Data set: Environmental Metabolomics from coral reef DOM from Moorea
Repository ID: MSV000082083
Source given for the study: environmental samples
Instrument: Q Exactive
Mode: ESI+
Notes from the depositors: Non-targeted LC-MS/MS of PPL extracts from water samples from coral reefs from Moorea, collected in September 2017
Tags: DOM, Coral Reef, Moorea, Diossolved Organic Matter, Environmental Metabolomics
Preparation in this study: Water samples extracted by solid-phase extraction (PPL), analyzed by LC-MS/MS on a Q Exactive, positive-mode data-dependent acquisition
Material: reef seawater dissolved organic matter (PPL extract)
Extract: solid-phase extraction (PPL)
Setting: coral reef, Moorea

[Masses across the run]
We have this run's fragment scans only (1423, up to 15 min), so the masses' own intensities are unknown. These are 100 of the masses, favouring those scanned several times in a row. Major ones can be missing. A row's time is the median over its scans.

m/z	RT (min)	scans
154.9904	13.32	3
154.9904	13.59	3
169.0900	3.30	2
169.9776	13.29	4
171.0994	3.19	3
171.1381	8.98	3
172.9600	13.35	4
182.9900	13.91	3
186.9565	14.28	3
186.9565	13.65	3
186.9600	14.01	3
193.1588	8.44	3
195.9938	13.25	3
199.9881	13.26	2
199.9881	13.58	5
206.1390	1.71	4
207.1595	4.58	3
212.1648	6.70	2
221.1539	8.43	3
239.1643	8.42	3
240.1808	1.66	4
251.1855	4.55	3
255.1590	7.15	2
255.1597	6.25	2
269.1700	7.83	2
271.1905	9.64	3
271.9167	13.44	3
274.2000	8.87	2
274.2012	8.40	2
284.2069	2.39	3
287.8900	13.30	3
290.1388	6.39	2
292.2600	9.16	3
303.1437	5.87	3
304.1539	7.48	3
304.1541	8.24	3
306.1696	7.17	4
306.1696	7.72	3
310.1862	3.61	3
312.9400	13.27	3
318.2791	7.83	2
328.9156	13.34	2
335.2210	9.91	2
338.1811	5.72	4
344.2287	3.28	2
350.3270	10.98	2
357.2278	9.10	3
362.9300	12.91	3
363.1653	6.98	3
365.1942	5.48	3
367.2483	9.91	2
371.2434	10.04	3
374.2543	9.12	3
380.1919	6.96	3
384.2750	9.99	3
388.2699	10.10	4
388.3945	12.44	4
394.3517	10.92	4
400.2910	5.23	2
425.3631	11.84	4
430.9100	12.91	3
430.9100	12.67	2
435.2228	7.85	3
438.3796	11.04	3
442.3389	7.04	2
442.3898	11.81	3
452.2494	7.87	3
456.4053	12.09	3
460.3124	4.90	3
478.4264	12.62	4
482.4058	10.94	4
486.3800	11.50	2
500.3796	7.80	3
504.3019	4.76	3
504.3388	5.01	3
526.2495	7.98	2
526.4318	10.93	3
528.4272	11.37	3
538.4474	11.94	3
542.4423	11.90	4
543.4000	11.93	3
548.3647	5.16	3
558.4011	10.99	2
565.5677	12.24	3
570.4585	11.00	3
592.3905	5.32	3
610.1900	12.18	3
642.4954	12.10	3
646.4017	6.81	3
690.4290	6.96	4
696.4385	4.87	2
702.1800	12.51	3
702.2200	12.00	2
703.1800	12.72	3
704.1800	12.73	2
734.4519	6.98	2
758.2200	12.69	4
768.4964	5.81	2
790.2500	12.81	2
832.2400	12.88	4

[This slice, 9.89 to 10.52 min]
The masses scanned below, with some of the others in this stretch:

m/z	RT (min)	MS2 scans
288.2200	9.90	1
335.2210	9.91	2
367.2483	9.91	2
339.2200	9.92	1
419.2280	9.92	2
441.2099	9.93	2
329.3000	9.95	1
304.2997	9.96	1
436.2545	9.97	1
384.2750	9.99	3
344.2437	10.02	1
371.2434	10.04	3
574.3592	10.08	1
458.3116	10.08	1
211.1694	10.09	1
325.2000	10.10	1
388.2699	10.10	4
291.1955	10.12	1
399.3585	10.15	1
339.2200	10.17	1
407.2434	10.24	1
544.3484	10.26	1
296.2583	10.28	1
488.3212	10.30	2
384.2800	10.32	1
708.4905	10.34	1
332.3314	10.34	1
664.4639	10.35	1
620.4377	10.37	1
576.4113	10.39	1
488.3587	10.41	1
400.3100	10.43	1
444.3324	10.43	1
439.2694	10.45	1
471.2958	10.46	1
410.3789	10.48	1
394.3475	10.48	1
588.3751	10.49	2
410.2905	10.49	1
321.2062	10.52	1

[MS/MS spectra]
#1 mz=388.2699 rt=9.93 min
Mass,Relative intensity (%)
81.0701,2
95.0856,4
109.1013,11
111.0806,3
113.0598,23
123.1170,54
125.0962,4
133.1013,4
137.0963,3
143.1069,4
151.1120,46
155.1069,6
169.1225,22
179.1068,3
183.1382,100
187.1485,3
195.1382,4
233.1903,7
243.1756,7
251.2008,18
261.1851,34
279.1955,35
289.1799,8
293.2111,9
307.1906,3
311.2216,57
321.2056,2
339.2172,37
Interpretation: Ion formula C20H38NO6+; adduct and structure open. (p = 0.99).
Annotated peaks:
109.1013 = C8H13+
113.0598 = C6H9O2+
123.1170 = C9H15+
125.0962 = C8H13O+
133.1013 = C10H13+
151.1120 = C10H15O+
155.1069 = C9H15O2+
169.1225 = C10H17O2+
183.1382 = C11H19O2+
243.1756 = C17H23O+
251.2008 = C16H27O2+
261.1851 = C17H25O2+
279.1955 = C17H27O3+
289.1799 = C18H25O3+
293.2111 = C18H29O3+
311.2216 = C18H31O4+ (C2H7NO2 lost)
339.2172 = C19H31O5+

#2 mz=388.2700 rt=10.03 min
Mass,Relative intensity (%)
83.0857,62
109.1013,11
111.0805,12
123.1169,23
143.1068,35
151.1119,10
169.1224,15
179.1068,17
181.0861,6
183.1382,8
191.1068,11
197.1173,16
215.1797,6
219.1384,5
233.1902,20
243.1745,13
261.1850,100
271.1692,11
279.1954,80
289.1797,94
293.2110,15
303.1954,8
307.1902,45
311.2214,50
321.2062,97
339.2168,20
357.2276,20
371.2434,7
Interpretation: Ion formula C20H38NO6+; adduct and structure open. (p = 1.00).
Annotated peaks:
83.0857 = C6H11+
109.1013 = C8H13+
111.0805 = C7H11O+
123.1169 = C9H15+
143.1068 = C8H15O2+
151.1119 = C10H15O+
169.1224 = C10H17O2+
179.1068 = C11H15O2+
181.0861 = C10H13O3+
183.1382 = C11H19O2+
191.1068 = C12H15O2+
197.1173 = C11H17O3+
243.1745 = C17H23O+
261.1850 = C17H25O2+
271.1692 = C18H23O2+
279.1954 = C17H27O3+
289.1797 = C18H25O3+
293.2110 = C18H29O3+
303.1954 = C19H27O3+
307.1902 = C18H27O4+
311.2214 = C18H31O4+ (C2H7NO2 lost)
321.2062 = C19H29O4+
339.2168 = C19H31O5+
357.2276 = C19H33O6+ (CH5N lost)
371.2434 = C20H35O6+ (NH3 lost)

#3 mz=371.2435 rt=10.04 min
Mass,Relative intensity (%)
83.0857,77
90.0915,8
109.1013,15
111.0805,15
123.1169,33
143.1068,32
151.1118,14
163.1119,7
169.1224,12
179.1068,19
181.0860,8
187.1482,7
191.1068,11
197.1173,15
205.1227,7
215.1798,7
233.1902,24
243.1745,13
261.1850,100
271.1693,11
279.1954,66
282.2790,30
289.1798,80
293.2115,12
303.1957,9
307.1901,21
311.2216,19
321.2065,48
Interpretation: C20H35O6+; most likely C20H34O6 as [M+H]+. No structure assigned. (p = 0.98).
Annotated peaks:
83.0857 = C6H11+
109.1013 = C8H13+
111.0805 = C7H11O+
123.1169 = C9H15+
143.1068 = C8H15O2+
151.1118 = C10H15O+
163.1119 = C11H15O+
169.1224 = C10H17O2+
179.1068 = C11H15O2+
181.0860 = C10H13O3+
187.1482 = C14H19+
191.1068 = C12H15O2+
197.1173 = C11H17O3+
233.1902 = C16H25O+
243.1745 = C17H23O+
261.1850 = C17H25O2+
271.1693 = C18H23O2+
279.1954 = C17H27O3+ (C3H8O3 lost)
289.1798 = C18H25O3+
293.2115 = C18H29O3+ (C2H6O3 lost)
303.1957 = C19H27O3+
307.1901 = C18H27O4+
311.2216 = C18H31O4+ (C2H4O2 lost)
321.2065 = C19H29O4+

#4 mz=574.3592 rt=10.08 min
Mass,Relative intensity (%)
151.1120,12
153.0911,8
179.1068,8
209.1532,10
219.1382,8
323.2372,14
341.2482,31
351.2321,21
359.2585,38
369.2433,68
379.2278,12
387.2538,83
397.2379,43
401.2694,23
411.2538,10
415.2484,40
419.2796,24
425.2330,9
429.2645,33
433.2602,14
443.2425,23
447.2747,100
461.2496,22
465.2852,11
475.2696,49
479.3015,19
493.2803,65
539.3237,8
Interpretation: Ion formula probably C29H52NO10+. Much of the strong signal is not assigned to this ion.

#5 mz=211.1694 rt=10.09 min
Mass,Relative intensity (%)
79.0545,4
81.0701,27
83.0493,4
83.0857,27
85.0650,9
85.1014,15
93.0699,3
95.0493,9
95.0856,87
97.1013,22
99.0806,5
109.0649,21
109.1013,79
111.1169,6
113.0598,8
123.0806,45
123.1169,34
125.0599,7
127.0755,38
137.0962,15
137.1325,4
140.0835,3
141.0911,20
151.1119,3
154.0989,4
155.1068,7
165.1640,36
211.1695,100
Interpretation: C13H23O2+; most likely C13H22O2 as [M+H]+. No structure assigned. (p = 0.99).
Annotated peaks:
79.0545 = C6H7+
81.0701 = C6H9+
83.0493 = C5H7O+
83.0857 = C6H11+
85.0650 = C5H9O+
85.1014 = C6H13+
95.0493 = C6H7O+
95.0856 = C7H11+
97.1013 = C7H13+
99.0806 = C6H11O+
109.0649 = C7H9O+
109.1013 = C8H13+
111.1169 = C8H15+
113.0598 = C6H9O2+ (C7H14 lost)
123.0806 = C8H11O+ (C5H12O lost)
123.1169 = C9H15+ (C4H8O2 lost)
125.0599 = C7H9O2+ (C6H14 lost)
127.0755 = C7H11O2+ (C6H12 lost)
137.0962 = C9H13O+ (C4H10O lost)
137.1325 = C10H17+ (C3H6O2 lost)
141.0911 = C8H13O2+ (C5H10 lost)
155.1068 = C9H15O2+ (C4H8 lost)
165.1640 = C12H21+ (CH2O2 lost)
211.1695 = precursor

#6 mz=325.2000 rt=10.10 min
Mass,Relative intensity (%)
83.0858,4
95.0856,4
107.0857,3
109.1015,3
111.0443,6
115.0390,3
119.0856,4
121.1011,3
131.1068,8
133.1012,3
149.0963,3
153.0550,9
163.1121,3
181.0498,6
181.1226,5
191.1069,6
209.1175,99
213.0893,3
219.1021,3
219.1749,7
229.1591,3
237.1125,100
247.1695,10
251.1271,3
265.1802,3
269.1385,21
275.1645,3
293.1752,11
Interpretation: C18H29O5+; most likely C18H28O5 as [M+H]+. No structure assigned. (p = 0.81).
Annotated peaks:
95.0856 = C7H11+
111.0443 = C6H7O2+
131.1068 = C7H15O2+
153.0550 = C8H9O3+
181.0498 = C9H9O4+
181.1226 = C11H17O2+
191.1069 = C12H15O2+
209.1175 = C12H17O3+
219.1749 = C15H23O+
237.1125 = C13H17O4+ (C5H12O lost)
247.1695 = C16H23O2+ (C2H6O3 lost)
269.1385 = C14H21O5+ (C4H8 lost)
293.1752 = C17H25O4+ (CH4O lost)

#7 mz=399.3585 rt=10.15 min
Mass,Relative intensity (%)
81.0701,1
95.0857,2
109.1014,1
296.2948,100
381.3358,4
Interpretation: Likely pendecamaine, CCCCCCCCCCCCCCCC(=O)NCCC[N+](C)(C)CC(=O)[O-] or a close isomer (C23H46N2O3, [M+H]+). (p = 0.81). Class: Carboxylic acids and derivatives.
Annotated peaks:
296.2948 = C19H38NO+

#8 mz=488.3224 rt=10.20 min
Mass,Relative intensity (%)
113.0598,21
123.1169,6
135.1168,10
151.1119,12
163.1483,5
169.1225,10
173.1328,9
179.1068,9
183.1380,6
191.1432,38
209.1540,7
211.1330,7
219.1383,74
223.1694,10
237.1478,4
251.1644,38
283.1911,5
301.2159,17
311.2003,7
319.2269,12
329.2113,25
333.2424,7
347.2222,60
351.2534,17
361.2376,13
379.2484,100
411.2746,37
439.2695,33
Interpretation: C25H46NO8+; most likely C25H42O8 as [M+NH4]+. No structure assigned. (p = 0.99).
Annotated peaks:
113.0598 = C6H9O2+
123.1169 = C9H15+
135.1168 = C10H15+
151.1119 = C10H15O+
163.1483 = C12H19+
169.1225 = C10H17O2+
173.1328 = C13H17+
179.1068 = C11H15O2+
183.1380 = C11H19O2+
191.1432 = C13H19O+
209.1540 = C13H21O2+
211.1330 = C12H19O3+
219.1383 = C14H19O2+
223.1694 = C14H23O2+
251.1644 = C15H23O3+
283.1911 = C16H27O4+
351.2534 = C21H35O4+
361.2376 = C22H33O4+
379.2484 = C22H35O5+
411.2746 = C23H39O6+ (C2H7NO2 lost)
439.2695 = C24H39O7+

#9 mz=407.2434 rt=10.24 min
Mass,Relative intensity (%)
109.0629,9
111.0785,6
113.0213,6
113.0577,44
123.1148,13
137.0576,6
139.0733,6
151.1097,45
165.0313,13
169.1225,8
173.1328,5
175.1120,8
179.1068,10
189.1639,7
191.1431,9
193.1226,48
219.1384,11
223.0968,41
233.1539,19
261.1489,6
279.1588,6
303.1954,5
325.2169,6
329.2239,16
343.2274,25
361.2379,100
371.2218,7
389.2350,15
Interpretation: C23H35O6+; most likely C23H34O6 as [M+H]+. No structure assigned. (p = 0.89).
Annotated peaks:
169.1225 = C10H17O2+
173.1328 = C13H17+
175.1120 = C12H15O+
179.1068 = C11H15O2+
189.1639 = C14H21+
191.1431 = C13H19O+
193.1226 = C12H17O2+
219.1384 = C14H19O2+
223.0968 = C12H15O4+
233.1539 = C15H21O2+
261.1489 = C16H21O3+
279.1588 = C16H23O4+
303.1954 = C19H27O3+
325.2169 = C22H29O2+
343.2274 = C22H31O3+ (CH2O2 + H2O lost)
361.2379 = C22H33O4+ (CH2O2 lost)
371.2218 = C23H31O4+ (2 H2O lost)

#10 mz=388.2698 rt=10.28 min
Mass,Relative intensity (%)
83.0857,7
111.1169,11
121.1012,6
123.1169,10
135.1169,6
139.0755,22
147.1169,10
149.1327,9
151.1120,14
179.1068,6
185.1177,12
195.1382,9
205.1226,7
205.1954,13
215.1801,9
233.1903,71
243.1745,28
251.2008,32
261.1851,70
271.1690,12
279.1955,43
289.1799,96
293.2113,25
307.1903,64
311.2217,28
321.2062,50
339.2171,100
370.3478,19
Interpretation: This mass peaks at the same time as that of scan 3, and together they fit one molecule, C20H34O6, as [M+H]+ there and [M+NH4]+ here. So this ion is probably C20H38NO6+.
Annotated peaks:
83.0857 = C6H11+
111.1169 = C8H15+
121.1012 = C9H13+
123.1169 = C9H15+
135.1169 = C10H15+
139.0755 = C8H11O2+
147.1169 = C11H15+
149.1327 = C11H17+
151.1120 = C10H15O+
179.1068 = C11H15O2+
185.1177 = C10H17O3+
195.1382 = C12H19O2+
205.1226 = C13H17O2+
205.1954 = C15H25+
243.1745 = C17H23O+
251.2008 = C16H27O2+
261.1851 = C17H25O2+
271.1690 = C18H23O2+
279.1955 = C17H27O3+
289.1799 = C18H25O3+
293.2113 = C18H29O3+
307.1903 = C18H27O4+
311.2217 = C18H31O4+ (C2H7NO2 lost)
321.2062 = C19H29O4+
339.2171 = C19H31O5+

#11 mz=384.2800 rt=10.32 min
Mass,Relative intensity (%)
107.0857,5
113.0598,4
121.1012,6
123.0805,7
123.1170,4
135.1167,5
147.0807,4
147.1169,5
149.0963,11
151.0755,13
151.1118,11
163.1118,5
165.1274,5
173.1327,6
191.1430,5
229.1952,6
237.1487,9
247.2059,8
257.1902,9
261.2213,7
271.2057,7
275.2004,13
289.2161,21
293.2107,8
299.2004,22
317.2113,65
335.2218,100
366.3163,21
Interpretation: By mass alone: 173.1327 C13H17+, 151.1118 C10H15O+, 149.0963 C10H13O+, 147.1169 C11H15+, 123.0805 C8H11O+, 121.1012 C9H13+, 107.0857 C8H11+.

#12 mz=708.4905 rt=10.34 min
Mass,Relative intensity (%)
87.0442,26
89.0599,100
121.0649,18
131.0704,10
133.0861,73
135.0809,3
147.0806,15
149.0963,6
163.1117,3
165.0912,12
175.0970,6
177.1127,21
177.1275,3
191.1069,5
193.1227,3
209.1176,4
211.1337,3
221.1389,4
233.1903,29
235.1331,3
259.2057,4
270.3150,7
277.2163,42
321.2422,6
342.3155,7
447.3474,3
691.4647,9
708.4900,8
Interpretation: Tentatively Octoxynol-11, CC(C)(C)CC(C)(C)c1ccc(OCCOCCOCCOCCOCCOCCOCCOCCOCCOCCOCCO)cc1 (C36H66O12, [M+NH4]+). (p = 0.58).
Structure candidates for C36H66O12 [M+NH4]+, most likely first:
0.58 Octoxynol-11, CC(C)(C)CC(C)(C)c1ccc(OCCOCCOCCOCCOCCOCCOCCOCCOCCOCCOCCO)cc1
0.08 CCCCCCCCc1ccc(OCCOCCOCCOCCOCCOCCOCCOCCOCCOCCOCCO)cc1
0.34 none of these
Annotated peaks:
87.0442 = C4H7O2+
89.0599 = C4H9O2+
121.0649 = C8H9O+
131.0704 = C6H11O3+
133.0861 = C6H13O3+
147.0806 = C10H11O+
149.0963 = C10H13O+
165.0912 = C10H13O2+
175.0970 = C8H15O4+
177.1127 = C8H17O4+
191.1069 = C12H15O2+
233.1903 = C16H25O+
259.2057 = C18H27O+
270.3150 = C18H40N+
277.2163 = C18H29O2+
321.2422 = C20H33O3+
342.3155 = C24H40N+
691.4647 = C36H67O12+ (NH3 lost)
708.4900 = precursor

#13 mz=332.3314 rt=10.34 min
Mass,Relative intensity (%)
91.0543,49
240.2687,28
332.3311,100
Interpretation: Benzyl-dimethyl-tetradecylammonium, CCCCCCCCCCCCCC[N+](C)(C)Cc1ccccc1 or a close isomer (C23H42N, [M]+). (p = 0.97). Class: Benzene and substituted derivatives.
Annotated peaks:
91.0543 = C7H7+
240.2687 = C16H34N+ (C7H8 lost)
332.3311 = precursor

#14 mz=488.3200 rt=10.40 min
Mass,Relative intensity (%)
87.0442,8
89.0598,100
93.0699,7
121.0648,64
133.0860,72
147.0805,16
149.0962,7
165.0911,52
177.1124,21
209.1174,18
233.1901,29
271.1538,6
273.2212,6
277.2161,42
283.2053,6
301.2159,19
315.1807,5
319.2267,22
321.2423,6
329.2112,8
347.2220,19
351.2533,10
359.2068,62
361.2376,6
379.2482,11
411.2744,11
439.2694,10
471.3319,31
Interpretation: C25H46NO8+; most likely C25H42O8 as [M+NH4]+. No structure assigned. This scan alone may not settle the call. (p = 0.75).
Annotated peaks:
87.0442 = C4H7O2+
89.0598 = C4H9O2+
93.0699 = C7H9+
121.0648 = C8H9O+
133.0860 = C6H13O3+
147.0805 = C10H11O+
149.0962 = C10H13O+
165.0911 = C10H13O2+
177.1124 = C8H17O4+
209.1174 = C12H17O3+
233.1901 = C16H25O+
271.1538 = C14H23O5+
277.2161 = C18H29O2+
315.1807 = C16H27O6+
321.2423 = C20H33O3+
351.2533 = C21H35O4+
359.2068 = C18H31O7+
361.2376 = C22H33O4+
379.2482 = C22H35O5+
411.2744 = C23H39O6+ (C2H7NO2 lost)
439.2694 = C24H39O7+

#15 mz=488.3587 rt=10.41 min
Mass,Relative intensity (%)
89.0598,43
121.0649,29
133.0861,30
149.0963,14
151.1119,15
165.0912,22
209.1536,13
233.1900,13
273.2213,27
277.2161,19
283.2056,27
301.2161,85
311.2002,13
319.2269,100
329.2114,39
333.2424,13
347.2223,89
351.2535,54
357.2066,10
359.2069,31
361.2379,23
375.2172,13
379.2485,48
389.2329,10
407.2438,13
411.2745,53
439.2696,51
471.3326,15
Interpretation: Ion formula C26H50NO7+; adduct and structure open. This scan alone may not settle the call. Much of the strong signal is not assigned to this ion.

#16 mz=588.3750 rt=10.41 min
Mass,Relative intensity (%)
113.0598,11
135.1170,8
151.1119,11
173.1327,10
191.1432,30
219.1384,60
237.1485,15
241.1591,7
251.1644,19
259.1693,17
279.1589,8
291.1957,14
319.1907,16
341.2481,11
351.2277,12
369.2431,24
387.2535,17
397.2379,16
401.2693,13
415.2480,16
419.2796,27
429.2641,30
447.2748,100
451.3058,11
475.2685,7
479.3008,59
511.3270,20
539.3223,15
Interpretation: Ion formula probably C30H54NO10+. (p = 0.75).
Annotated peaks:
113.0598 = C6H9O2+
135.1170 = C10H15+
151.1119 = C10H15O+
173.1327 = C13H17+
191.1432 = C13H19O+
219.1384 = C14H19O2+
237.1485 = C14H21O3+
241.1591 = C17H21O+
251.1644 = C15H23O3+
259.1693 = C17H23O2+
279.1589 = C16H23O4+
291.1957 = C18H27O3+
319.1907 = C19H27O4+
451.3058 = C26H43O6+
475.2685 = C27H39O7+
479.3008 = C27H43O7+
511.3270 = C28H47O8+ (C2H7NO2 lost)
539.3223 = C29H47O9+

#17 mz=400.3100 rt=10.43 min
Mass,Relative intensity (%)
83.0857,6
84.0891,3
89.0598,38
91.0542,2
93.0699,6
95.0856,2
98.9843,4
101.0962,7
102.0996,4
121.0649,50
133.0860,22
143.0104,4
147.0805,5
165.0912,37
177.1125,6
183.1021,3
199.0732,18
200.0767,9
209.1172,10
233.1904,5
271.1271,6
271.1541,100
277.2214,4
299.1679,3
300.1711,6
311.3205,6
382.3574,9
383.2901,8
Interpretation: By mass alone: 133.0860 C6H13O3+, 121.0649 C8H9O+, 101.0962 C6H13O+, 93.0699 C7H9+, 89.0598 C4H9O2+, 83.0857 C6H11+. Often a marker: 133.0860 (polyethylene glycol unit), 89.0598 (polyethylene glycol unit); isomers are possible.

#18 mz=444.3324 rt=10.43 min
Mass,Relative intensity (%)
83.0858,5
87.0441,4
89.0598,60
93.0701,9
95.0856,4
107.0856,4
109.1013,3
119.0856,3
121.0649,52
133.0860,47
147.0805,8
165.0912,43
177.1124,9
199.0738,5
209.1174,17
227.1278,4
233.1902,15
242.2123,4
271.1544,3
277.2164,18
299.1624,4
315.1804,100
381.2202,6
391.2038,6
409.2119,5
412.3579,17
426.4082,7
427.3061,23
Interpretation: [M+NH4]+ of C24H42O6, probably CC(C)(C)CC(C)(C)c1ccc(OCCOCCOCCOCCOCCO)cc1. (p = 0.75). Class: Benzene and substituted derivatives.
Structure candidates for C24H42O6 [M+NH4]+, most likely first:
0.75 CC(C)(C)CC(C)(C)c1ccc(OCCOCCOCCOCCOCCO)cc1
0.25 none of these
Annotated peaks:
83.0858 = C6H11+
93.0701 = C7H9+
95.0856 = C7H11+
121.0649 = C8H9O+
147.0805 = C10H11O+
165.0912 = C10H13O2+
209.1174 = C12H17O3+
233.1902 = C16H25O+
242.2123 = C14H28NO2+
315.1804 = C16H27O6+
427.3061 = C24H43O6+ (NH3 lost)

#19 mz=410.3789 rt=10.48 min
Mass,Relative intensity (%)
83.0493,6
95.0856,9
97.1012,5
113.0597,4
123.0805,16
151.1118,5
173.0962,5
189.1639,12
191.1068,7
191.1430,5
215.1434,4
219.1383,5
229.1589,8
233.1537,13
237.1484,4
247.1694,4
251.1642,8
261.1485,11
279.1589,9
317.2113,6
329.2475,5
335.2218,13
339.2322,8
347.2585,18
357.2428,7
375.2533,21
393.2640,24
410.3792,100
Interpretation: By mass alone: 151.1118 C10H15O+, 123.0805 C8H11O+, 113.0597 C6H9O2+, 97.1012 C7H13+, 95.0856 C7H11+, 83.0493 C5H7O+.

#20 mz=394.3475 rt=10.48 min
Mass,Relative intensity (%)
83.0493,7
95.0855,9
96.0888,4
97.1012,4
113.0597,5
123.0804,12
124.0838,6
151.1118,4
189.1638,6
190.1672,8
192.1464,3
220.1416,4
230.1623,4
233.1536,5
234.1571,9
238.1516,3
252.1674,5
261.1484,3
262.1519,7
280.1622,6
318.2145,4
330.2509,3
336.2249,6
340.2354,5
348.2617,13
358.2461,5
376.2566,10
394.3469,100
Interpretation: By mass alone: 151.1118 C10H15O+, 123.0804 C8H11O+, 113.0597 C6H9O2+, 97.1012 C7H13+, 95.0855 C7H11+, 83.0493 C5H7O+.

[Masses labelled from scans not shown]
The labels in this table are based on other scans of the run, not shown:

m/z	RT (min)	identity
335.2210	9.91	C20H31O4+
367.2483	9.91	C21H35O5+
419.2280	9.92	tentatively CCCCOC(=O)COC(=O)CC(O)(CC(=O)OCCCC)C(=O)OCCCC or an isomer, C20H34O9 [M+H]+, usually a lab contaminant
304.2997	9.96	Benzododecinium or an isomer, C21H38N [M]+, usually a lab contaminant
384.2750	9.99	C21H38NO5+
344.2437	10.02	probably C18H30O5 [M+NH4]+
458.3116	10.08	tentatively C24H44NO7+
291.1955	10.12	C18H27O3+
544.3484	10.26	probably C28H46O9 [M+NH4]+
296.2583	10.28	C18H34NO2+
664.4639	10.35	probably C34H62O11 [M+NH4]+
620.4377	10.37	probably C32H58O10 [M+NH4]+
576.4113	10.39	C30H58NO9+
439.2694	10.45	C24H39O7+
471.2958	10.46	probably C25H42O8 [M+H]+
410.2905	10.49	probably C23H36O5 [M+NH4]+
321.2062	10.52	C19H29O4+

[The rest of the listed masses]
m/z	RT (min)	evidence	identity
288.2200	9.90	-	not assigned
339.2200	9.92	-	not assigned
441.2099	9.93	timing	probably [M+Na]+ of the molecule that gives 419.2280 (C20H34O9), usually a lab contaminant
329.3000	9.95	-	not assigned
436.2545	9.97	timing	probably [M+NH4]+ of the molecule that gives 419.2280 (C20H34O9), usually a lab contaminant
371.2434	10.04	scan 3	probably C20H34O6 [M+H]+
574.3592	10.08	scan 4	tentatively C29H52NO10+ (the spectrum may be mixed)
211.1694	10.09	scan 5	probably C13H22O2 [M+H]+
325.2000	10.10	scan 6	probably C18H28O5 [M+H]+
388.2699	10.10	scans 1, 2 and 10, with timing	probably [M+NH4]+ of the molecule that gives 371.2434 (C20H34O6)
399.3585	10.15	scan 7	likely pendecamaine or an isomer, C23H46N2O3 [M+H]+, usually a lab contaminant
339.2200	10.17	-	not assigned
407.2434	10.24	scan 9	probably C23H34O6 [M+H]+
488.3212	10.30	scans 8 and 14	probably C25H42O8 [M+NH4]+
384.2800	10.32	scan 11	not assigned
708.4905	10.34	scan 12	tentatively Octoxynol-11, C36H66O12 [M+NH4]+, usually a lab contaminant
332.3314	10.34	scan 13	Benzyl-dimethyl-tetradecylammonium or an isomer, C23H42N [M]+, usually a lab contaminant
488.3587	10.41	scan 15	probably C26H50NO7+ (the spectrum may be mixed)
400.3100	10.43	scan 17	not assigned
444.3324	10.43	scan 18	likely CC(C)(C)CC(C)(C)c1ccc(OCCOCCOCCOCCOCCO)cc1, C24H42O6 [M+NH4]+, usually a lab contaminant
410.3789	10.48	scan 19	not assigned
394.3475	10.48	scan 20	not assigned
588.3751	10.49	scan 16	tentatively C30H54NO10+

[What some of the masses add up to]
- At 9.92 min, 3 masses probably come from one molecule, tentatively CCCCOC(=O)COC(=O)CC(O)(CC(=O)OCCCC)C(=O)OCCCC or an isomer (C20H34O9), usually a lab contaminant: 419.2280 [M+H]+, 441.2099 [M+Na]+ and 436.2545 [M+NH4]+.
- At 10.04 min, 2 masses probably come from one molecule, C20H34O6: 371.2434 [M+H]+ and 388.2699 [M+NH4]+.